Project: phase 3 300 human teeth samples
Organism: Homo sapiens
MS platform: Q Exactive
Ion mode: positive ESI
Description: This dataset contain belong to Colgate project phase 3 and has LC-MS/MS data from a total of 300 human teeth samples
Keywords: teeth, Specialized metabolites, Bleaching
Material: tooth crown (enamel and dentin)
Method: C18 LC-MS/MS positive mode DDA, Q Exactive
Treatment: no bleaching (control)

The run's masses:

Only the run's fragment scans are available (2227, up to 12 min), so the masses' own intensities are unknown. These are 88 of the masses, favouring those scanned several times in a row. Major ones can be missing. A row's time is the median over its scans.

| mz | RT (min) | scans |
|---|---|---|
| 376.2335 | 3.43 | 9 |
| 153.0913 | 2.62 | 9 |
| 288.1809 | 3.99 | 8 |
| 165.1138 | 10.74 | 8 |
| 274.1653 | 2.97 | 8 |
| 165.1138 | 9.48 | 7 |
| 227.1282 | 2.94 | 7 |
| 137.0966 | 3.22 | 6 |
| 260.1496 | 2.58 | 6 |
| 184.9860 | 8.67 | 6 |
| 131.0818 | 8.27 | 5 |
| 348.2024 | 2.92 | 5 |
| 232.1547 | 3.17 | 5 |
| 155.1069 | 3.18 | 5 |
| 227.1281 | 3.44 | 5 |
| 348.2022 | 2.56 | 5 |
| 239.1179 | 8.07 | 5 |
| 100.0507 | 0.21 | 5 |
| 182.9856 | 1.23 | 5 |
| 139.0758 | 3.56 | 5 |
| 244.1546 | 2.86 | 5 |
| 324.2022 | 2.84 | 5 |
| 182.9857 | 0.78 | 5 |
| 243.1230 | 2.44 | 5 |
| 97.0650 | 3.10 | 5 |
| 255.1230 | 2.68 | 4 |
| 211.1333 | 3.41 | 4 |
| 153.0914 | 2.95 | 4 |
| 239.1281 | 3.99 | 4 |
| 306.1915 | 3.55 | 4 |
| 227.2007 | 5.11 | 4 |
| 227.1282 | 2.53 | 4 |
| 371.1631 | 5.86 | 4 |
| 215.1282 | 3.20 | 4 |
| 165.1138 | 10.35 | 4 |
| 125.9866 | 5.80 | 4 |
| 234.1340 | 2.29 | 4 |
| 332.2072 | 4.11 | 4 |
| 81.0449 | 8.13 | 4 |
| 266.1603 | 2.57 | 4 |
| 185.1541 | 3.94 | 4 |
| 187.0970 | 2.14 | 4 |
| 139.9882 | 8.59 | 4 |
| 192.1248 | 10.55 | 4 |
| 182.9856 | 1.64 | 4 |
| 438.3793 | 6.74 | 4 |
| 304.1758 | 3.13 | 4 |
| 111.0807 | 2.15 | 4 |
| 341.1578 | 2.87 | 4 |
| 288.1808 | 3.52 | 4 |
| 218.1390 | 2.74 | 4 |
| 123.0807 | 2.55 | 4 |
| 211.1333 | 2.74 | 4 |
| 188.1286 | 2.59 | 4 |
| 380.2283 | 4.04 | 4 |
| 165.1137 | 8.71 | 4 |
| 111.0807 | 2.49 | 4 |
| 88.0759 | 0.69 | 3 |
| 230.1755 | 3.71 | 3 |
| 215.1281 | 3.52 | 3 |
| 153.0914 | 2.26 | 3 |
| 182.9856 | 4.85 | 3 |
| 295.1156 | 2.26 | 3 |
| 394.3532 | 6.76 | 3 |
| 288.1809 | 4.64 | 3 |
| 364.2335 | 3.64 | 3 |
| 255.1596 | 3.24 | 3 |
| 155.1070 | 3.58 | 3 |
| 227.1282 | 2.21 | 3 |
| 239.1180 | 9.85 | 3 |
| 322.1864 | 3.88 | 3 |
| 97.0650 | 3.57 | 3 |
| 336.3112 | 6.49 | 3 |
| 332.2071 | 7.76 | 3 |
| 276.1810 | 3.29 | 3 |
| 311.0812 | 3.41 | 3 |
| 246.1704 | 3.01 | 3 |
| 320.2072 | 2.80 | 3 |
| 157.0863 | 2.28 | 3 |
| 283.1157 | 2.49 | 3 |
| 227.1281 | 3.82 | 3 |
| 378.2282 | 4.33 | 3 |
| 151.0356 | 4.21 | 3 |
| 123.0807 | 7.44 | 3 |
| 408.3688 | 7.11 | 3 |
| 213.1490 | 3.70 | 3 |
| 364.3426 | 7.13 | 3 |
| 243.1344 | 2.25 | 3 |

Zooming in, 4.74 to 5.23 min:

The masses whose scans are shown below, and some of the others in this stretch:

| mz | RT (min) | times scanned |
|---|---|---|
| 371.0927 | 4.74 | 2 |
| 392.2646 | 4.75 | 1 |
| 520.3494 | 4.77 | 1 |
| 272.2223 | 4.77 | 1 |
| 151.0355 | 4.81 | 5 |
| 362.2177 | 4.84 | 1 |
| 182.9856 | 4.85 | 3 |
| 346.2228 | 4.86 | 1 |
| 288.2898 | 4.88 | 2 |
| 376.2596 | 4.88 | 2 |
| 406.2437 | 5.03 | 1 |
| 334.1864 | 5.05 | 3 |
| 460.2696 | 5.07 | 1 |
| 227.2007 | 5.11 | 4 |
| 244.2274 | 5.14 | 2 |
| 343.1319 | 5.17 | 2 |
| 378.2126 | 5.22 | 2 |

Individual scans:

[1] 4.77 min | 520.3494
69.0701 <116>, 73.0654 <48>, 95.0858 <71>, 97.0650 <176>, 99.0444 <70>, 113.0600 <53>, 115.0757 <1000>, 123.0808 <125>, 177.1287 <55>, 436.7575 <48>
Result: Tentative formulas, best first: C26H50NO9+ 0.62. If C26H50NO9+: fragments: 177.1287 C12H17O+, 115.0757 C6H11O2+, 113.0600 C6H9O2+, 99.0444 C5H7O2+, 97.0650 C6H9O+, 95.0858 C7H11+, 73.0654 C4H9O+, 69.0701 C5H9+.

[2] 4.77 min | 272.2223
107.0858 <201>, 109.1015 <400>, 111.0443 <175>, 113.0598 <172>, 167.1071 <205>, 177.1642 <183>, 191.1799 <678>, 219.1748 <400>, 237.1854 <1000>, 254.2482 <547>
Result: Likely formula C15H26O3 ([M+NH4]+, ion C15H30NO3+). Estimated probability 0.96.
Fragment ions: 237.1854 = C15H25O2+ (H2O + NH3 lost); 219.1748 = C15H23O+ (2 H2O + NH3 lost); 191.1799 = C14H23+; 177.1642 = C13H21+; 113.0598 = C6H9O2+ (C9H21NO lost); 111.0443 = C6H7O2+; 109.1015 = C8H13+ (C7H17NO3 lost); 107.0858 = C8H11+

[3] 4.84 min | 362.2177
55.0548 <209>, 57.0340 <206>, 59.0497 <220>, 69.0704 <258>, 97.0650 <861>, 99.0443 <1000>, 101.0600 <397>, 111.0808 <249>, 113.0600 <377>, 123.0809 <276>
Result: Likely formula C17H28O7 ([M+NH4]+, ion C17H32NO7+). Estimated probability 0.93.
Fragment ions: 113.0600 = C6H9O2+; 111.0808 = C7H11O+; 101.0600 = C5H9O2+; 99.0443 = C5H7O2+; 97.0650 = C6H9O+; 69.0704 = C5H9+; 59.0497 = C3H7O+; 57.0340 = C3H5O+; 55.0548 = C4H7+

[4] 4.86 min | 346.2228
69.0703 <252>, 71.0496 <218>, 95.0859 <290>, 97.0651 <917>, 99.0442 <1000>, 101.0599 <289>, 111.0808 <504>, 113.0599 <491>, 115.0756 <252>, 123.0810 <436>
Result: Likely formula C17H28O6 ([M+NH4]+, ion C17H32NO6+). Estimated probability 0.87.
Fragment ions: 115.0756 = C6H11O2+; 113.0599 = C6H9O2+; 111.0808 = C7H11O+; 101.0599 = C5H9O2+; 99.0442 = C5H7O2+; 97.0651 = C6H9O+; 95.0859 = C7H11+; 71.0496 = C4H7O+; 69.0703 = C5H9+

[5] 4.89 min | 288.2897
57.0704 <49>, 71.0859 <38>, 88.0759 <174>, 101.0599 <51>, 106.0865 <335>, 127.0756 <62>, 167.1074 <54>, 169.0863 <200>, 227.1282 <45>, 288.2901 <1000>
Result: Composition C17H38NO2+; not identified further. Estimated probability 1.00.
Fragment ions: 288.2901 = precursor; 101.0599 = C5H9O2+; 71.0859 = C5H11+; 57.0704 = C4H9+

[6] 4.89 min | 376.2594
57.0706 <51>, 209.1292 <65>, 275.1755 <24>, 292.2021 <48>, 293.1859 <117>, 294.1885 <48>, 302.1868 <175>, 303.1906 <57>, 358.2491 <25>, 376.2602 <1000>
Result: [M+H]+ of C21H33N3O3, probably CC(C)(C)C(=O)Nc1cc(NC(=O)C(C)(C)C)cc(NC(=O)C(C)(C)C)c1. Estimated probability 0.76. Class: Benzene and substituted derivatives.
Fragment ions: 376.2602 = precursor; 358.2491 = C21H32N3O2+ (H2O lost); 302.1868 = C17H24N3O2+ (C4H10O lost); 293.1859 = C16H25N2O3+ (C5H9N lost); 292.2021 = C16H26N3O2+ (piece *Nc1cc(NC(=O)C(C)(C)C)cc(NC(=O)C(C)(C)C)c1); 275.1755 = C16H23N2O2+ (piece *c1cc(NC(=O)C(C)(C)C)cc(NC(=O)C(C)(C)C)c1); 209.1292 = C11H17N2O2+ (C10H17NO lost); 57.0706 = C4H9+ (piece *C(C)(C)C)
Possible structures for C21H33N3O3 [M+H]+ (probability): CC(C)(C)C(=O)Nc1cc(NC(=O)C(C)(C)C)cc(NC(=O)C(C)(C)C)c1, p=0.76; none of these, p=0.24

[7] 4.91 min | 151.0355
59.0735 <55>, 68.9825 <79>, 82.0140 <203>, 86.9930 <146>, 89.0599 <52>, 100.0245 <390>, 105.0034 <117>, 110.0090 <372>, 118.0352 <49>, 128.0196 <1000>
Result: Probably not a sample metabolite as such: magnesium adduct ion, MgC5H7N2O2+. Estimated probability 0.79.

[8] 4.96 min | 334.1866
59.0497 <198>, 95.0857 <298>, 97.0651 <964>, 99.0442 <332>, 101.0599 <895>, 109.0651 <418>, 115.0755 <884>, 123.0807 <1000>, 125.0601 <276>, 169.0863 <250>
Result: Likely formula C15H24O7 ([M+NH4]+, ion C15H28NO7+). Estimated probability 0.89.
Fragment ions: 169.0863 = C9H13O3+ (C6H15NO4 lost); 125.0601 = C7H9O2+; 115.0755 = C6H11O2+; 109.0651 = C7H9O+; 101.0599 = C5H9O2+; 99.0442 = C5H7O2+; 97.0651 = C6H9O+; 95.0857 = C7H11+; 59.0497 = C3H7O+

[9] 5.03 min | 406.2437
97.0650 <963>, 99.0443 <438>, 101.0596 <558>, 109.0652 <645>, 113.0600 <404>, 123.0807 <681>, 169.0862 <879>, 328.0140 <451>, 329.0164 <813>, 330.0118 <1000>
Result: Likely formula C19H32O8 ([M+NH4]+, ion C19H36NO8+). A better scan would help confirm this. Estimated probability 0.72.
Fragment ions: 169.0862 = C9H13O3+; 113.0600 = C6H9O2+; 109.0652 = C7H9O+; 101.0596 = C5H9O2+; 99.0443 = C5H7O2+; 97.0650 = C6H9O+

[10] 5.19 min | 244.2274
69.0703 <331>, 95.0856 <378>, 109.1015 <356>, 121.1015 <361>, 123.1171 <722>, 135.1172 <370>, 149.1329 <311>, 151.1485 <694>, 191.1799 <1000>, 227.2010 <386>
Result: Composition C14H30NO2+; not identified further. Estimated probability 1.00.
Fragment ions: 227.2010 = C14H27O2+ (NH3 lost); 191.1799 = C14H23+ (2 H2O + NH3 lost); 151.1485 = C11H19+; 149.1329 = C11H17+; 123.1171 = C9H15+; 121.1015 = C9H13+; 109.1015 = C8H13+; 95.0856 = C7H11+; 69.0703 = C5H9+ (C9H21NO2 lost)

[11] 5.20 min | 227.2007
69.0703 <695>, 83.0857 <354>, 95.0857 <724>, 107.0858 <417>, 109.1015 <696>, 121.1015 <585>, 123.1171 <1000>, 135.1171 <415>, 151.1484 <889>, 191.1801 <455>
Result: Composition C14H27O2+; not identified further. Estimated probability 1.00.
Fragment ions: 191.1801 = C14H23+ (2 H2O lost); 151.1484 = C11H19+ (C3H8O2 lost); 123.1171 = C9H15+ (C5H12O2 lost); 121.1015 = C9H13+; 109.1015 = C8H13+ (C6H14O2 lost); 107.0858 = C8H11+; 95.0857 = C7H11+ (C7H16O2 lost); 83.0857 = C6H11+ (C8H16O2 lost); 69.0703 = C5H9+ (C9H18O2 lost)

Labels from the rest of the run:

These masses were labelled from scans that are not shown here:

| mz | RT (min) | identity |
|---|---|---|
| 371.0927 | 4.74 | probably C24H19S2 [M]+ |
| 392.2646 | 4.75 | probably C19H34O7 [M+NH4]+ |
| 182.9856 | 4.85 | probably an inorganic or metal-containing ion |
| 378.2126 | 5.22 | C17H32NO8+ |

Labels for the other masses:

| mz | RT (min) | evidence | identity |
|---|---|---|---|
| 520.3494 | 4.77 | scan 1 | unlabelled |
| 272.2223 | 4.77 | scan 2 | probably C15H26O3 [M+NH4]+ |
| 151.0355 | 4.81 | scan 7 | probably a magnesium adduct ion |
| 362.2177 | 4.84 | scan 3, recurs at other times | probably C17H28O7 [M+NH4]+ (perhaps background, or a peak's tail) |
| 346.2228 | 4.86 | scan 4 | probably C17H28O6 [M+NH4]+ |
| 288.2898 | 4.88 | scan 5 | C17H38NO2+ |
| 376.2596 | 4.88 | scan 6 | likely CC(C)(C)C(=O)Nc1cc(NC(=O)C(C)(C)C)cc(NC(=O)C(C)(C)C)c1, C21H33N3O3 [M+H]+, usually a lab contaminant |
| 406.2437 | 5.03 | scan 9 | probably C19H32O8 [M+NH4]+ |
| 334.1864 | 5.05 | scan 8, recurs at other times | probably C15H24O7 [M+NH4]+ (perhaps background, or a peak's tail) |
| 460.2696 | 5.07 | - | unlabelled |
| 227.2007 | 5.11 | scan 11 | C14H27O2+ |
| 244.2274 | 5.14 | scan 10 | C14H30NO2+ |
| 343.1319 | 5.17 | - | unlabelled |